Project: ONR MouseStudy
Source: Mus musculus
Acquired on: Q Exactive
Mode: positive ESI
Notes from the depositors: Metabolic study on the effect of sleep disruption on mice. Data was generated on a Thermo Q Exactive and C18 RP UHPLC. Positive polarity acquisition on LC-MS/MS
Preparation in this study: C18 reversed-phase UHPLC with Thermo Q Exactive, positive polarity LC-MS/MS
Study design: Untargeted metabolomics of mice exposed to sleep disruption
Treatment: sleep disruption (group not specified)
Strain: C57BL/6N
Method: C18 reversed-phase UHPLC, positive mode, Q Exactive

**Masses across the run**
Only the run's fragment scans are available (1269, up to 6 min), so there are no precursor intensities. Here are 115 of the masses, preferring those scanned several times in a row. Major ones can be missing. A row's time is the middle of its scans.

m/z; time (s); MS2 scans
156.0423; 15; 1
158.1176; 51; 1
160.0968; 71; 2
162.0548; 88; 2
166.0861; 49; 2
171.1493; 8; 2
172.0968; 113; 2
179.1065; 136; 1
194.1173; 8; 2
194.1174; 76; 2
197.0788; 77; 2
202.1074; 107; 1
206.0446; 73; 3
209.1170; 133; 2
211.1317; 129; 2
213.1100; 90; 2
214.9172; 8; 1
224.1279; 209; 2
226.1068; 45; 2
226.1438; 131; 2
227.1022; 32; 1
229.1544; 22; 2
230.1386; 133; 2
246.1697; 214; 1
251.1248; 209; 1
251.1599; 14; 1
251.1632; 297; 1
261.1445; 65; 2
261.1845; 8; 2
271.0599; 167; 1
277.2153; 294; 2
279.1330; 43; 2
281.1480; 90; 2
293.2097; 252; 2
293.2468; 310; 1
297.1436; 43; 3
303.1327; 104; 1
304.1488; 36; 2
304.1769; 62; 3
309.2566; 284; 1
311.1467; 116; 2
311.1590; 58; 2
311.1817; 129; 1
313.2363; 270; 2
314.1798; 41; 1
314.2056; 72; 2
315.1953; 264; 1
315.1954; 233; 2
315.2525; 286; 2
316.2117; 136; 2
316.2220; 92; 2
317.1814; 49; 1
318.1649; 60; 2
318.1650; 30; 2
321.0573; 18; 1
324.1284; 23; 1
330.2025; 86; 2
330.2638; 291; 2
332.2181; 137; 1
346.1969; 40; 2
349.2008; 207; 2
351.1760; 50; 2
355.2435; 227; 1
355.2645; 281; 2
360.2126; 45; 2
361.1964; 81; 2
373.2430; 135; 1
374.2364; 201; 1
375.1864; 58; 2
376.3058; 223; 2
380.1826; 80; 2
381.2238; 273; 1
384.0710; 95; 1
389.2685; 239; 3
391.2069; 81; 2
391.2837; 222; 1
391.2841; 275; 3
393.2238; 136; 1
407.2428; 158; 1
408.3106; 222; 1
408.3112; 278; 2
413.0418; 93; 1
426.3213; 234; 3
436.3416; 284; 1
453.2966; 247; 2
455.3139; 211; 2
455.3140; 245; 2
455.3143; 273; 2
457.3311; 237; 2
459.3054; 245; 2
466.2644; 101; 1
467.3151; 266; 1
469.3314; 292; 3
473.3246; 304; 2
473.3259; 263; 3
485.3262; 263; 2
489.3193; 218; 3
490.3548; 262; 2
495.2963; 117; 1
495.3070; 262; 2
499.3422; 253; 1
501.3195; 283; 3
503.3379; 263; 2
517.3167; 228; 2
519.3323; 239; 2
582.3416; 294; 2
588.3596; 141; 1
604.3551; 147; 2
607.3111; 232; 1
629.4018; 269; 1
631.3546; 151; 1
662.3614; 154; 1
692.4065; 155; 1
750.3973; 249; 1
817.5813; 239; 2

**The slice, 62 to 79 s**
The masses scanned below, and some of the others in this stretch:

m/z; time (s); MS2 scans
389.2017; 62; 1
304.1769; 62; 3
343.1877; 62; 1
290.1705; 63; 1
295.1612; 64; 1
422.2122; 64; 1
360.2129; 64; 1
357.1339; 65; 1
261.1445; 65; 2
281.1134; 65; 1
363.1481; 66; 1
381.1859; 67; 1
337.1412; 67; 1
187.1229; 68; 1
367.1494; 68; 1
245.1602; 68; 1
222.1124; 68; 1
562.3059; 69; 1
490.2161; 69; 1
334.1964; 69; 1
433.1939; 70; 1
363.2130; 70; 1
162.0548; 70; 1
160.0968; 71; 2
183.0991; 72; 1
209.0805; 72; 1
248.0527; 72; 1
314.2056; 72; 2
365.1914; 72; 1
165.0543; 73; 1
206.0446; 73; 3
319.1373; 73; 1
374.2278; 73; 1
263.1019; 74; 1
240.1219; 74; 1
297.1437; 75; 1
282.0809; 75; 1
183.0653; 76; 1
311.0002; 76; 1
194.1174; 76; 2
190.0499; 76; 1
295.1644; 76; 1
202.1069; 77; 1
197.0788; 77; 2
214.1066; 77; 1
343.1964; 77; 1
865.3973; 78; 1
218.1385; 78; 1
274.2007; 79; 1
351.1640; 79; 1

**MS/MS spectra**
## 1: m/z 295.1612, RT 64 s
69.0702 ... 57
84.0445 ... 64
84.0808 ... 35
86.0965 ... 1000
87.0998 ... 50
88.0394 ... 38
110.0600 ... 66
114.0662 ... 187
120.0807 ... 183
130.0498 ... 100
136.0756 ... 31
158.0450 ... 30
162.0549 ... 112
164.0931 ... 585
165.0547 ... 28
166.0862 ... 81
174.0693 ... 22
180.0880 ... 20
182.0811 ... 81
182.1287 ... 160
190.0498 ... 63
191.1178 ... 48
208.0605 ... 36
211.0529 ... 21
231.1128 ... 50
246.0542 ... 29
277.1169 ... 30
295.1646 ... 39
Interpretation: Low-mass fragments fit 130.0498 C5H8NO3+, 86.0965 C5H12N+, 84.0445 C4H6NO+, 69.0702 C5H9+. Commonly read as 86.0965 (leucine or isoleucine immonium), though other structures fit.

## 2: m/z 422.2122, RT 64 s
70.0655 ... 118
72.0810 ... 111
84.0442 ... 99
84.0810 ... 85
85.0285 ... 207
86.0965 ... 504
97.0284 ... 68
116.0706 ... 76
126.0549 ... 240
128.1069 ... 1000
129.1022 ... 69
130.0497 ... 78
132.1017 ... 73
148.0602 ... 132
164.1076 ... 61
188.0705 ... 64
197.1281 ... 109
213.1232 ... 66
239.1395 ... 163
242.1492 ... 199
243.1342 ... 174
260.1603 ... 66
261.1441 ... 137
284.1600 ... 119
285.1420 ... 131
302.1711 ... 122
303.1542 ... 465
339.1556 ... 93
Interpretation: Tentative composition C17H32N3O9+. This ion alone may not settle the call.
Fragment ions:
- 339.1556 = C16H23N2O6+
- 303.1542 = C13H23N2O6+
- 302.1711 = C13H24N3O5+
- 284.1600 = C13H22N3O4+
- 261.1441 = C11H21N2O5+
- 260.1603 = C11H22N3O4+
- 243.1342 = C11H19N2O4+
- 242.1492 = C11H20N3O3+
- 239.1395 = C12H19N2O3+
- 213.1232 = C10H17N2O3+
- 197.1281 = C10H17N2O2+
- 188.0705 = C11H10NO2+
- 164.1076 = C10H14NO+
- 148.0602 = C5H10NO4+
- 132.1017 = C6H14NO2+
- 130.0497 = C5H8NO3+
- 129.1022 = C6H13N2O+
- 128.1069 = C7H14NO+
- 126.0549 = C6H8NO2+
- 116.0706 = C5H10NO2+
- 97.0284 = C5H5O2+
- 86.0965 = C5H12N+
- 85.0285 = C4H5O2+
- 84.0810 = C5H10N+
- 84.0442 = C4H6NO+
- 72.0810 = C4H10N+
- 70.0655 = C4H8N+

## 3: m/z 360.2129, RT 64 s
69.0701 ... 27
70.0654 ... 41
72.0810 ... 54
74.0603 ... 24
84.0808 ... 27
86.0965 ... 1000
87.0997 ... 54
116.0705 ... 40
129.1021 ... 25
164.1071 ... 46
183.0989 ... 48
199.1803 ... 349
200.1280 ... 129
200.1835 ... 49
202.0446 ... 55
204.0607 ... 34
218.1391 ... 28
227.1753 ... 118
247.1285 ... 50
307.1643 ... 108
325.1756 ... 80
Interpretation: [M+H]+ of C16H29N3O6; a weak lead is Leu-Leu-Asp, CC(C)CC(N)C(=O)NC(CC(C)C)C(=O)NC(CC(=O)O)C(=O)O or something close to it.
Fragment ions:
- 325.1756 = C16H25N2O5+ loss of H2O + NH3
- 307.1643 = C16H23N2O4+ loss of 2 H2O + NH3
- 247.1285 = C10H19N2O5+
- 227.1753 = C12H23N2O2+
- 202.0446 = C6H8N3O5+
- 200.1280 = C10H18NO3+
- 199.1803 = C11H23N2O+
- 164.1071 = C10H14NO+
- 116.0705 = C5H10NO2+
- 86.0965 = C5H12N+
- 72.0810 = C4H10N+
- 70.0654 = C4H8N+
Chance of each structure for C16H29N3O6 [M+H]+:
- Leu-Leu-Asp, CC(C)CC(N)C(=O)NC(CC(C)C)C(=O)NC(CC(=O)O)C(=O)O, p=30%
- Leu-Ile-Asp, CCC(C)C(NC(=O)C(N)CC(C)C)C(=O)NC(CC(=O)O)C(=O)O, p=7%
- Ile-Leu-Asp, CCC(C)C(N)C(=O)NC(CC(C)C)C(=O)NC(CC(=O)O)C(=O)O, p=5%
- Ile-Ile-Asp, CCC(C)C(N)C(=O)NC(C(=O)NC(CC(=O)O)C(=O)O)C(C)CC, p=5%
- not listed, p=53%

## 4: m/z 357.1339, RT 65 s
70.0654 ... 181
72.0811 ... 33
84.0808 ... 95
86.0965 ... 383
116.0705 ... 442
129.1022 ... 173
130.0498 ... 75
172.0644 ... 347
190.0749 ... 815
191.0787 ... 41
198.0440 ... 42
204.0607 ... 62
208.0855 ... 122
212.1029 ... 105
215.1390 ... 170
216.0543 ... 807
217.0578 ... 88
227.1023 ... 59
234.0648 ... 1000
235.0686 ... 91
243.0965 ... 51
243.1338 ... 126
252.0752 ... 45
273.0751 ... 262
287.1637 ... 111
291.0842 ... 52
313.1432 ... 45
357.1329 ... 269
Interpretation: Low-mass fragments fit 130.0498 C5H8NO3+, 116.0705 C5H10NO2+, 86.0965 C5H12N+, 84.0808 C5H10N+, 70.0654 C4H8N+. Commonly read as 86.0965 (leucine or isoleucine immonium), 70.0654 (proline immonium), though other structures fit.

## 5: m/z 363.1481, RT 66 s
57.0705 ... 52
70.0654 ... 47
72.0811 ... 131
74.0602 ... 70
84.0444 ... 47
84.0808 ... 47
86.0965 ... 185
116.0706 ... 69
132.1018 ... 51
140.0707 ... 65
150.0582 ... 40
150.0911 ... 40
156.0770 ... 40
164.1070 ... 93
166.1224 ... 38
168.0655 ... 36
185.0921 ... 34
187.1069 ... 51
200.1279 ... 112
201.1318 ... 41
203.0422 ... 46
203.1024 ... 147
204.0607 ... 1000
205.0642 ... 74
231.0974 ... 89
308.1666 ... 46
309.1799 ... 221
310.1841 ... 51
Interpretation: Low-mass fragments fit 140.0707 C7H10NO2+, 116.0706 C5H10NO2+, 86.0965 C5H12N+, 74.0602 C3H8NO+, 72.0811 C4H10N+, 57.0705 C4H9+. Commonly read as 86.0965 (leucine or isoleucine immonium), though other structures fit.

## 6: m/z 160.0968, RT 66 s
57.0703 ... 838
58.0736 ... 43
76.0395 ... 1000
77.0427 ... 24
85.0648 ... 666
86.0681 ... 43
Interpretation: Composition C7H14NO3+; not identified further. Class: Carboxylic acids and derivatives.
Fragment ions:
- 85.0648 = C5H9O+ loss of C2H5NO2
- 76.0395 = C2H6NO2+ loss of C5H8O
- 57.0703 = C4H9+

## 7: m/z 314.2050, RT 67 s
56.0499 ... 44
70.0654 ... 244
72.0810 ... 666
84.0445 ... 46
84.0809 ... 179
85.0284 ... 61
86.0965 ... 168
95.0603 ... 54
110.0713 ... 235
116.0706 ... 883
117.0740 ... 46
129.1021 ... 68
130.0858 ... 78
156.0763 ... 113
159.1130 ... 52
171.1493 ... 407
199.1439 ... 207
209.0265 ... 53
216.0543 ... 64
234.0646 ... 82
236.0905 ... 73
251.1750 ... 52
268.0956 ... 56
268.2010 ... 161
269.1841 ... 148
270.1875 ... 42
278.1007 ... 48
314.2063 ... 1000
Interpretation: Ion C15H28N3O4+, likely [M+H]+ of C15H27N3O4; structure open.
Fragment ions:
- 314.2063 = precursor
- 268.2010 = C14H26N3O2+ loss of CH2O2
- 251.1750 = C14H23N2O2+ loss of CH5NO2
- 199.1439 = C10H19N2O2+
- 171.1493 = C9H19N2O+
- 159.1130 = C7H15N2O2+
- 156.0763 = C6H10N3O2+
- 130.0858 = C6H12NO2+
- 129.1021 = C6H13N2O+
- 116.0706 = C5H10NO2+
- 110.0713 = C5H8N3+
- 95.0603 = C5H7N2+
- 86.0965 = C5H12N+
- 85.0284 = C4H5O2+
- 84.0809 = C5H10N+
- 84.0445 = C4H6NO+
- 72.0810 = C4H10N+
- 70.0654 = C4H8N+
- 56.0499 = C3H6N+
Chance of each structure for C15H27N3O4 [M+H]+:
- Val-Val-Pro, CC(C)C(N)C(=O)NC(C(=O)N1CCCC1C(=O)O)C(C)C, p=10%
- not listed, p=90%

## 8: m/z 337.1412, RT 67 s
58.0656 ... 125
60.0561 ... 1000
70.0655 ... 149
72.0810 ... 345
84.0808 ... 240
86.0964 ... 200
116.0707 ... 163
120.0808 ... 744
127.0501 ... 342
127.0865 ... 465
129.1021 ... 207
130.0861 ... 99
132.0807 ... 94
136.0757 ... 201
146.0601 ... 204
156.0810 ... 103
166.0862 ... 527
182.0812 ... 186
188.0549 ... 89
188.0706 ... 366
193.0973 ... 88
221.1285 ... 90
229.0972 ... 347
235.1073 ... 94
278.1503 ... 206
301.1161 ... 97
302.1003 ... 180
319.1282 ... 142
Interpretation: Ion C16H21N2O6+, likely [M+H]+ of C16H20N2O6; structure open. Class: Carboxylic acids and derivatives. A better scan would help confirm this.
Fragment ions:
- 319.1282 = C16H19N2O5+ loss of H2O
- 235.1073 = C12H15N2O3+
- 229.0972 = C13H13N2O2+
- 221.1285 = C12H17N2O2+
- 193.0973 = C10H13N2O2+
- 188.0706 = C11H10NO2+
- 188.0549 = C7H10NO5+
- 182.0812 = C9H12NO3+
- 166.0862 = C9H12NO2+
- 156.0810 = C11H10N+
- 146.0601 = C9H8NO+
- 136.0757 = C8H10NO+
- 132.0807 = C9H10N+
- 130.0861 = C6H12NO2+
- 129.1021 = C6H13N2O+
- 127.0865 = C6H11N2O+
- 127.0501 = C5H7N2O2+
- 120.0808 = C8H10N+
- 116.0707 = C5H10NO2+
- 86.0964 = C5H12N+
- 84.0808 = C5H10N+
- 72.0810 = C4H10N+
- 70.0655 = C4H8N+
- 58.0656 = C3H8N+

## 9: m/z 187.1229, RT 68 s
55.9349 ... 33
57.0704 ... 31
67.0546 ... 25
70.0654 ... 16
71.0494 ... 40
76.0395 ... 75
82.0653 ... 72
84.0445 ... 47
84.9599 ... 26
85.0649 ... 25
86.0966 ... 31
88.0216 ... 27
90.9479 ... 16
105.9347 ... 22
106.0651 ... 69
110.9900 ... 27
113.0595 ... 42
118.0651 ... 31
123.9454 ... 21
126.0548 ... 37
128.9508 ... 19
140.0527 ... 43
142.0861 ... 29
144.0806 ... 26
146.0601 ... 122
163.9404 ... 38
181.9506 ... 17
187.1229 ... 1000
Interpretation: Tentative composition C12H15N2+.

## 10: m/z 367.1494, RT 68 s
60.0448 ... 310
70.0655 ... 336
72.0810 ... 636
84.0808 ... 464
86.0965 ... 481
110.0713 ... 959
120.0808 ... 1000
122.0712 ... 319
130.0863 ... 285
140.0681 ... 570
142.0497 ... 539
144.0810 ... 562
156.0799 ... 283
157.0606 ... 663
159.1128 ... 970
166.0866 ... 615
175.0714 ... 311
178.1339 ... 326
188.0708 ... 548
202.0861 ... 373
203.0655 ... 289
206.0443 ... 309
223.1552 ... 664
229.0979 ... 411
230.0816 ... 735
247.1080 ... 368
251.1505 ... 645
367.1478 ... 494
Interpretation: Ion C17H23N2O7+, likely [M+H]+ of C17H22N2O7; structure open. A better scan would help confirm this.
Fragment ions:
- 367.1478 = precursor
- 251.1505 = C14H21NO3+•
- 247.1080 = C13H15N2O3+
- 230.0816 = C13H12NO3+
- 229.0979 = C13H13N2O2+
- 206.0443 = C10H8NO4+
- 203.0655 = C7H11N2O5+
- 202.0861 = C12H12NO2+
- 188.0708 = C11H10NO2+
- 175.0714 = C6H11N2O4+
- 166.0866 = C9H12NO2+
- 159.1128 = C7H15N2O2+
- 157.0606 = C6H9N2O3+
- 156.0799 = C11H10N+
- 144.0810 = C10H10N+
- 142.0497 = C6H8NO3+
- 130.0863 = C6H12NO2+
- 120.0808 = C8H10N+
- 86.0965 = C5H12N+
- 84.0808 = C5H10N+
- 72.0810 = C4H10N+
- 70.0655 = C4H8N+
- 60.0448 = C2H6NO+
Chance of each structure for C17H22N2O7 [M+H]+:
- Tryptophan 2-C-mannoside, NC(Cc1c(C2OC(CO)C(O)C(O)C2O)[nH]c2ccccc12)C(=O)O, p=19%
- O=C(O)C1Cc2c([nH]c3ccccc23)C(C(O)C(O)C(O)C(O)CO)N1, p=7%
- 1-beta-D-Glucopyranosyl-L-tryptophan, NC(Cc1cn(C2OC(CO)C(O)C(O)C2O)c2ccccc12)C(=O)O, p=3%
- not listed, p=71%

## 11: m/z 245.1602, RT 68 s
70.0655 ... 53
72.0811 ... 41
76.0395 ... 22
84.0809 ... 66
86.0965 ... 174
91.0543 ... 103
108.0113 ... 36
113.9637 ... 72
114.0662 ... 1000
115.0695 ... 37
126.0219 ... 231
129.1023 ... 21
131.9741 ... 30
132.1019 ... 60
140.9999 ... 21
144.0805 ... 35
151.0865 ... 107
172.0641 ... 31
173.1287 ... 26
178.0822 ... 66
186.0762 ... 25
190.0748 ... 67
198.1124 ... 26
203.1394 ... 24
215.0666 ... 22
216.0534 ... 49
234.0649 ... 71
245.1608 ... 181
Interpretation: Ion C10H21N4O3+, likely [M+H]+ of C10H20N4O3; structure open. A better scan would help confirm this.
Fragment ions:
- 245.1608 = precursor
- 151.0865 = C8H11N2O+
- 132.1019 = C6H14NO2+
- 114.0662 = C4H8N3O+
- 91.0543 = C7H7+
- 86.0965 = C5H12N+
- 84.0809 = C5H10N+
- 72.0811 = C4H10N+
- 70.0655 = C4H8N+

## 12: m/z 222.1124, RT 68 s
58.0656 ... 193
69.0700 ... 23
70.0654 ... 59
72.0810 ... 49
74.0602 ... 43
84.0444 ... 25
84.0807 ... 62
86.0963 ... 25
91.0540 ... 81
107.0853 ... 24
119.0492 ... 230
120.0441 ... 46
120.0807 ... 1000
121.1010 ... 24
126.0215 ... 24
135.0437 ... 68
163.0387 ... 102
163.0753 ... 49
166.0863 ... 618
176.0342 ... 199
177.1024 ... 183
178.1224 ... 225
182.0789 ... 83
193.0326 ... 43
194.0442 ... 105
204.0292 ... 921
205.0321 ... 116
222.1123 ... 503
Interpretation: Tentatively 3-phenyl-2-(propanoylamino)propanoic acid, CCC(=O)NC(Cc1ccccc1)C(=O)O (C12H15NO3, [M+H]+). Class: Carboxylic acids and derivatives.
Fragment ions:
- 222.1123 = precursor
- 178.1224 = C11H16NO+ loss of CO2
- 166.0863 = C9H12NO2+ loss of C3H4O
- 163.0753 = C10H11O2+ loss of C2H5NO
- 163.0387 = C9H7O3+ loss of C3H9N
- 135.0437 = C8H7O2+ loss of C4H9NO
- 120.0807 = C8H10N+
- 120.0441 = C7H6NO+
- 119.0492 = C8H7O+
- 91.0540 = C7H7+
- 84.0807 = C5H10N+
- 74.0602 = C3H8NO+
- 72.0810 = C4H10N+
- 70.0654 = C4H8N+
- 58.0656 = C3H8N+
Chance of each structure for C12H15NO3 [M+H]+:
- 3-phenyl-2-(propanoylamino)propanoic acid, CCC(=O)NC(Cc1ccccc1)C(=O)O, p=69%
- not listed, p=31%

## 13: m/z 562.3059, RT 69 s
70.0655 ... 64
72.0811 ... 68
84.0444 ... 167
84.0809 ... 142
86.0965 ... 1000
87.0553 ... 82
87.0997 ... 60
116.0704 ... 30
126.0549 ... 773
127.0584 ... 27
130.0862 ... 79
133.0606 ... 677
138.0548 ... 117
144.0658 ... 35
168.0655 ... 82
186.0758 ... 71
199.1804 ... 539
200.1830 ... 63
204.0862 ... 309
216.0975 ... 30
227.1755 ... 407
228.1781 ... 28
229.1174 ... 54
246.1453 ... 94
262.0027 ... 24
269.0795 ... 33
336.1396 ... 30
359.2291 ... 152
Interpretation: Neutral losses: C8H13NO5 to 359.2291. Low-mass fragments fit 87.0553 C3H7N2O+, 86.0965 C5H12N+, 84.0809 C5H10N+, 84.0444 C4H6NO+, 72.0811 C4H10N+, 70.0655 C4H8N+. Commonly read as 86.0965 (leucine or isoleucine immonium), 84.0444 (glutamate or glutamine fragment), though other structures fit.

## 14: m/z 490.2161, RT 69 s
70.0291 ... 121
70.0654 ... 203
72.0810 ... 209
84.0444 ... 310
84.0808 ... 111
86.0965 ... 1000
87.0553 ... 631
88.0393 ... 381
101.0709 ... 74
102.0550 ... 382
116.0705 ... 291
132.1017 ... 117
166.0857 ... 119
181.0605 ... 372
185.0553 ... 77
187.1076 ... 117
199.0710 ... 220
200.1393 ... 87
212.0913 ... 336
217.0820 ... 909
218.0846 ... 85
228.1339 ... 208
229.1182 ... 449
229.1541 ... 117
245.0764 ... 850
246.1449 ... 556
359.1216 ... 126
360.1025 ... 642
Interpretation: Ion C19H32N5O10+, likely [M+H]+ of C19H31N5O10; structure open. Class: Polypeptides.
Fragment ions:
- 360.1025 = C13H18N3O9+
- 246.1449 = C10H20N3O4+
- 245.0764 = C9H13N2O6+
- 229.1541 = C11H21N2O3+
- 229.1182 = C10H17N2O4+
- 228.1339 = C10H18N3O3+
- 217.0820 = C8H13N2O5+
- 212.0913 = C10H14NO4+
- 200.1393 = C9H18N3O2+
- 199.0710 = C8H11N2O4+
- 187.1076 = C8H15N2O3+
- 185.0553 = C7H9N2O4+
- 181.0605 = C8H9N2O3+
- 166.0857 = C9H12NO2+
- 132.1017 = C6H14NO2+
- 116.0705 = C5H10NO2+
- 102.0550 = C4H8NO2+
- 101.0709 = C4H9N2O+
- 88.0393 = C3H6NO2+
- 87.0553 = C3H7N2O+
- 86.0965 = C5H12N+
- 84.0808 = C5H10N+
- 84.0444 = C4H6NO+
- 72.0810 = C4H10N+
- 70.0654 = C4H8N+
- 70.0291 = C3H4NO+

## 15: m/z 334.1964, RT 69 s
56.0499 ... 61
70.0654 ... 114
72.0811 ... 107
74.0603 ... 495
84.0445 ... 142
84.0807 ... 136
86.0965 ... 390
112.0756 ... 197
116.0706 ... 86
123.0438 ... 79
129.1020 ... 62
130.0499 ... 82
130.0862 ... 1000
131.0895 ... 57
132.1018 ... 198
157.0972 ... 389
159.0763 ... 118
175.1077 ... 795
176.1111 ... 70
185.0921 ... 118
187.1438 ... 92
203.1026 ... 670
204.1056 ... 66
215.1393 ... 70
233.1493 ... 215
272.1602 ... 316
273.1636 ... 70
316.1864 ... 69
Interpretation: [M+H]+ of C14H27N3O6; a weak lead is Thr-Thr-Leu, CC(C)CC(NC(=O)C(NC(=O)C(N)C(C)O)C(C)O)C(=O)O or something close to it. Class: Polypeptides.
Fragment ions:
- 316.1864 = C14H26N3O5+ loss of H2O
- 272.1602 = C12H22N3O4+ loss of C2H6O2
- 233.1493 = C10H21N2O4+
- 215.1393 = C10H19N2O3+
- 203.1026 = C8H15N2O4+
- 187.1438 = C9H19N2O2+
- 185.0921 = C8H13N2O3+
- 175.1077 = C7H15N2O3+
- 159.0763 = C6H11N2O3+
- 157.0972 = C7H13N2O2+
- 132.1018 = C6H14NO2+
- 130.0862 = C6H12NO2+
- 130.0499 = C5H8NO3+
- 129.1020 = C6H13N2O+
- 123.0438 = C7H7O2+
- 116.0706 = C5H10NO2+
- 112.0756 = C6H10NO+
- 86.0965 = C5H12N+
- 84.0807 = C5H10N+
- 84.0445 = C4H6NO+
- 74.0603 = C3H8NO+
- 72.0811 = C4H10N+
- 70.0654 = C4H8N+
- 56.0499 = C3H6N+
Chance of each structure for C14H27N3O6 [M+H]+:
- Thr-Thr-Leu, CC(C)CC(NC(=O)C(NC(=O)C(N)C(C)O)C(C)O)C(=O)O, p=15%
- Thr-Thr-Ile, CCC(C)C(NC(=O)C(NC(=O)C(N)C(C)O)C(C)O)C(=O)O, p=11%
- not listed, p=74%

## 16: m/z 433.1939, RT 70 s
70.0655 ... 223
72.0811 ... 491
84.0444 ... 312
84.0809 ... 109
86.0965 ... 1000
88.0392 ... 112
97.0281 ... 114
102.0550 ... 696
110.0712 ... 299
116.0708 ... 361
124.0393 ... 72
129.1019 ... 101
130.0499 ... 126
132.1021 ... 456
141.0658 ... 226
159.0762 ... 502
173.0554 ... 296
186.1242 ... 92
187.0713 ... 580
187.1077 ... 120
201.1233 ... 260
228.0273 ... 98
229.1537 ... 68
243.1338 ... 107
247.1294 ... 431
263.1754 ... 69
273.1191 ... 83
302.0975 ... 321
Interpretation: Ion C17H29N4O9+, likely [M+H]+ of C17H28N4O9; structure open. Class: Polypeptides.
Fragment ions:
- 302.0975 = C11H16N3O7+
- 263.1754 = C15H23N2O2+
- 247.1294 = C10H19N2O5+
- 243.1338 = C11H19N2O4+
- 229.1537 = C11H21N2O3+
- 201.1233 = C9H17N2O3+
- 187.1077 = C8H15N2O3+
- 187.0713 = C7H11N2O4+
- 186.1242 = C8H16N3O2+
- 173.0554 = C6H9N2O4+
- 159.0762 = C6H11N2O3+
- 141.0658 = C6H9N2O2+
- 132.1021 = C6H14NO2+
- 130.0499 = C5H8NO3+
- 129.1019 = C6H13N2O+
- 124.0393 = C6H6NO2+
- 116.0708 = C5H10NO2+
- 110.0712 = C5H8N3+
- 102.0550 = C4H8NO2+
- 97.0281 = C5H5O2+
- 88.0392 = C3H6NO2+
- 86.0965 = C5H12N+
- 84.0809 = C5H10N+
- 84.0444 = C4H6NO+
- 72.0811 = C4H10N+
- 70.0655 = C4H8N+

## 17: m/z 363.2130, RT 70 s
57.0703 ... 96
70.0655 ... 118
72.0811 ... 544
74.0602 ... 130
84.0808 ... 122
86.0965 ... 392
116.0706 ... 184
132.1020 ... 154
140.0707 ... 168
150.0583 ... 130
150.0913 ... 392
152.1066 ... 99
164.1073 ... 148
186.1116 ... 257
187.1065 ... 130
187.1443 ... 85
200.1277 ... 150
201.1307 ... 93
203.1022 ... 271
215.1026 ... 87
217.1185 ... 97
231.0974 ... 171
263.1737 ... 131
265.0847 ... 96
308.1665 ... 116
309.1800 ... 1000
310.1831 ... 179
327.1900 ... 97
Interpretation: Ion C16H31N2O7+, likely [M+H]+ of C16H30N2O7; structure open.
Fragment ions:
- 327.1900 = C16H27N2O5+ loss of 2 H2O
- 309.1800 = C16H25N2O4+ loss of 3 H2O
- 231.0974 = C9H15N2O5+
- 217.1185 = C9H17N2O4+
- 215.1026 = C9H15N2O4+
- 203.1022 = C8H15N2O4+
- 200.1277 = C10H18NO3+
- 187.1443 = C9H19N2O2+
- 186.1116 = C9H16NO3+
- 164.1073 = C10H14NO+
- 152.1066 = C9H14NO+
- 150.0913 = C9H12NO+
- 140.0707 = C7H10NO2+
- 132.1020 = C6H14NO2+
- 116.0706 = C5H10NO2+
- 86.0965 = C5H12N+
- 84.0808 = C5H10N+
- 74.0602 = C3H8NO+
- 72.0811 = C4H10N+
- 70.0655 = C4H8N+
- 57.0703 = C4H9+

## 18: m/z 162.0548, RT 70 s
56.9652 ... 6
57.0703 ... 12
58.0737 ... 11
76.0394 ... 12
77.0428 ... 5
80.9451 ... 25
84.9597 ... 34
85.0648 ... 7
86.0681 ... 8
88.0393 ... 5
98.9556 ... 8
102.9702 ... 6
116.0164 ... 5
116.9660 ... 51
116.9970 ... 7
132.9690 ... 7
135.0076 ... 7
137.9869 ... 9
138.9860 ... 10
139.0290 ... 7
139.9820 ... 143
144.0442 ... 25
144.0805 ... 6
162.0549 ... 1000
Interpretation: Probably not a sample metabolite as such: magnesium adduct ion, MgC3H12N3OS+.

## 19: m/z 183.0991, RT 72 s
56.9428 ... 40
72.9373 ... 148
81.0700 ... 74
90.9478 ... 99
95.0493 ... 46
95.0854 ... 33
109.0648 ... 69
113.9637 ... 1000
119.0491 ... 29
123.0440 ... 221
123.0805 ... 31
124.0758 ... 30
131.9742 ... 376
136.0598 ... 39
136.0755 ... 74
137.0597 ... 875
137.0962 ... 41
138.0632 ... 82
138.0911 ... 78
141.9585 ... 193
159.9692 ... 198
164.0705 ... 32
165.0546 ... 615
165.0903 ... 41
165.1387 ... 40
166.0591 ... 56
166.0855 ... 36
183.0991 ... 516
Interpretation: Tentative composition C6H11N6O+. Some main peaks are unassigned, so the spectrum may be mixed.

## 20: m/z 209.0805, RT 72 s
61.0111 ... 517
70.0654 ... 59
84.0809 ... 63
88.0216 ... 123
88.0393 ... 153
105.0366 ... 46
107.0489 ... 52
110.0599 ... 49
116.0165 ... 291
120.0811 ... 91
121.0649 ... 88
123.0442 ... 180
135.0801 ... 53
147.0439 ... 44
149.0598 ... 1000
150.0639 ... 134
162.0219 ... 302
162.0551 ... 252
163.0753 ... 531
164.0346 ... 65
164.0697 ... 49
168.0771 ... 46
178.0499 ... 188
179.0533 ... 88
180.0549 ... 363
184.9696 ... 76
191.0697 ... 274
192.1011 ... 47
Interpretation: Ion C11H13O4+, likely [M+H]+ of C11H12O4; structure open.

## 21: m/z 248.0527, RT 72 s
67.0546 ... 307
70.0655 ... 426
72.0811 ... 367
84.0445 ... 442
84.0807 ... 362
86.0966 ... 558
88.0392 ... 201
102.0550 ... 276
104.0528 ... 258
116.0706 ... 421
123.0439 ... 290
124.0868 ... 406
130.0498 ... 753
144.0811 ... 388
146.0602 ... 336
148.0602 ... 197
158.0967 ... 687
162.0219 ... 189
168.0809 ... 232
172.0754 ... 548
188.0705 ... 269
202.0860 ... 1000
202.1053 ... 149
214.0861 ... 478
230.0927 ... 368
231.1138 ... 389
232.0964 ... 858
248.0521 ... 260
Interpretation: Tentative composition C10H11NNaO5+. This ion alone may not settle the call. Some main peaks are unassigned, so the spectrum may be mixed.

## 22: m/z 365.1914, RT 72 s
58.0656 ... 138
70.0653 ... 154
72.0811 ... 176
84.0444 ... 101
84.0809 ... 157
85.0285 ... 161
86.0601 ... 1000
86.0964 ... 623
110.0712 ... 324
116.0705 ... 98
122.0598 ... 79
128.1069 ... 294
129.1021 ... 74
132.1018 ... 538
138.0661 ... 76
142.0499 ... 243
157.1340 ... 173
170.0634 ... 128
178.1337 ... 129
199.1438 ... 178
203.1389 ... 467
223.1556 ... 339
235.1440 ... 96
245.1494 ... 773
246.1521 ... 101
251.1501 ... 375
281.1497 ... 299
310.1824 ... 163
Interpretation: Tentative composition C15H29N2O8+. This spectrum alone may not be enough to confirm it.
Fragment ions:
- 281.1497 = C14H21N2O4+
- 251.1501 = C11H23O6+
- 245.1494 = C11H21N2O4+
- 235.1440 = C13H19N2O2+
- 223.1556 = C13H21NO2+•
- 203.1389 = C9H19N2O3+
- 199.1438 = C10H19N2O2+
- 157.1340 = C8H17N2O+
- 142.0499 = C6H8NO3+
- 132.1018 = C6H14NO2+
- 129.1021 = C6H13N2O+
- 128.1069 = C7H14NO+
- 122.0598 = C7H8NO+
- 116.0705 = C5H10NO2+
- 86.0964 = C5H12N+
- 86.0601 = C4H8NO+
- 85.0285 = C4H5O2+
- 84.0809 = C5H10N+
- 84.0444 = C4H6NO+
- 72.0811 = C4H10N+
- 70.0653 = C4H8N+
- 58.0656 = C3H8N+

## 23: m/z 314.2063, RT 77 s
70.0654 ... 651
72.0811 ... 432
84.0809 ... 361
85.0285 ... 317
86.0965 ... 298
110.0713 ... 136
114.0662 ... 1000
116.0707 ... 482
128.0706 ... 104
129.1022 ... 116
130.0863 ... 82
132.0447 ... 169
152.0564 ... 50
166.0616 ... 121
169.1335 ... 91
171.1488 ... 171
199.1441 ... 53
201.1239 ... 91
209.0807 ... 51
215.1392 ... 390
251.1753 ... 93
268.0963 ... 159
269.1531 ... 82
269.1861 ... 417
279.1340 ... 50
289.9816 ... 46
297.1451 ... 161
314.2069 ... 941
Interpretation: Ion C15H28N3O4+, likely [M+H]+ of C15H27N3O4; structure open.
Fragment ions:
- 314.2069 = precursor
- 269.1861 = C14H25N2O3+ loss of CH3NO
- 251.1753 = C14H23N2O2+ loss of CH5NO2
- 215.1392 = C10H19N2O3+ loss of C5H9NO
- 201.1239 = C9H17N2O3+
- 199.1441 = C10H19N2O2+
- 171.1488 = C9H19N2O+
- 169.1335 = C9H17N2O+
- 166.0616 = C7H8N3O2+
- 132.0447 = C8H6NO+
- 130.0863 = C6H12NO2+
- 129.1022 = C6H13N2O+
- 128.0706 = C6H10NO2+
- 116.0707 = C5H10NO2+
- 114.0662 = C4H8N3O+
- 110.0713 = C5H8N3+
- 86.0965 = C5H12N+
- 85.0285 = C4H5O2+
- 84.0809 = C5H10N+
- 72.0811 = C4H10N+
- 70.0654 = C4H8N+

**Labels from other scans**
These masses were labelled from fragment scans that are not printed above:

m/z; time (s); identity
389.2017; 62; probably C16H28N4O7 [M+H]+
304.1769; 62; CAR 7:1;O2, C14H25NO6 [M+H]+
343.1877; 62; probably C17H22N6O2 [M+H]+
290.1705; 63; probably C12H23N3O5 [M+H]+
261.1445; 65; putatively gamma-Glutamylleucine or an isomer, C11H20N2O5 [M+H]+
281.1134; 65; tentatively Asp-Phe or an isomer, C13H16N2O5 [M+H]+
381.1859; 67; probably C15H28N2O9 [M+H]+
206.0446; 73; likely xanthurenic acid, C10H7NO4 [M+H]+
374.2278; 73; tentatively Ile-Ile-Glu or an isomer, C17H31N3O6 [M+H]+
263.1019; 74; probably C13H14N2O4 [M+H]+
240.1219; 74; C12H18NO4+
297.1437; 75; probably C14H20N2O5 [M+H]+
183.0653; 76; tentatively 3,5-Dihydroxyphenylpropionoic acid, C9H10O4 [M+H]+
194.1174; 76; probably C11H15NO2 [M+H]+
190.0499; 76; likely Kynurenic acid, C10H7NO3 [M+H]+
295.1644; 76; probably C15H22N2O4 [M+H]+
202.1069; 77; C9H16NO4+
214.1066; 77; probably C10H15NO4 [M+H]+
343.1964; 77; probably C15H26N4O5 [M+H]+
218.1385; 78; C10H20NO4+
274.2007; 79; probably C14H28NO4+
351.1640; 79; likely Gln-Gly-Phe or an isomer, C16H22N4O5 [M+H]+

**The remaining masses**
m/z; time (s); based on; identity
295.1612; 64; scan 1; unlabelled
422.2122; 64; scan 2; tentatively C17H32N3O9+
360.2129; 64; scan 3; tentatively Leu-Leu-Asp or an isomer, C16H29N3O6 [M+H]+
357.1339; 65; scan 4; unlabelled
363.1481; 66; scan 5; unlabelled
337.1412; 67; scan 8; probably C16H20N2O6 [M+H]+
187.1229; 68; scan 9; tentatively C12H15N2+
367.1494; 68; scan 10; probably C17H22N2O7 [M+H]+
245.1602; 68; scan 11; probably C10H20N4O3 [M+H]+
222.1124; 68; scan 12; tentatively 3-phenyl-2-(propanoylamino)propanoic acid, C12H15NO3 [M+H]+
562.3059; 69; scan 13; unlabelled
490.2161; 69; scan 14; probably C19H31N5O10 [M+H]+
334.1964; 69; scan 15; tentatively Thr-Thr-Leu or an isomer, C14H27N3O6 [M+H]+
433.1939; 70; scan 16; probably C17H28N4O9 [M+H]+
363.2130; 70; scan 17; probably C16H30N2O7 [M+H]+
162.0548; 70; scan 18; probably a magnesium adduct ion
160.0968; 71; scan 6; C7H14NO3+
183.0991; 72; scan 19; tentatively C6H11N6O+ (the spectrum may be mixed)
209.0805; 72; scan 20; probably C11H12O4 [M+H]+
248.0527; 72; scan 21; tentatively C10H11NNaO5+ (the spectrum may be mixed)
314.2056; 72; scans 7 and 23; probably C15H27N3O4 [M+H]+
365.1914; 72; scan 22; tentatively C15H29N2O8+
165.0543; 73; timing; probably [M+H-H2O]+ of the molecule that gives 183.0653 (tentatively 3,5-Dihydroxyphenylpropionoic acid)
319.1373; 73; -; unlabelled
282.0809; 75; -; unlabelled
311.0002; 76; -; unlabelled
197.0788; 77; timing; probably [M+H-NH3]+ of the molecule that gives 214.1066 (C10H15NO4)
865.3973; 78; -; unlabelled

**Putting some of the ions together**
- At 76 s, 2 masses probably come from one molecule, tentatively 3,5-Dihydroxyphenylpropionoic acid (C9H10O4): 183.0653 [M+H]+ and 165.0543 [M+H-H2O]+.
- At 77 s, 2 masses probably come from one molecule, C10H15NO4: 214.1066 [M+H]+ and 197.0788 [M+H-NH3]+.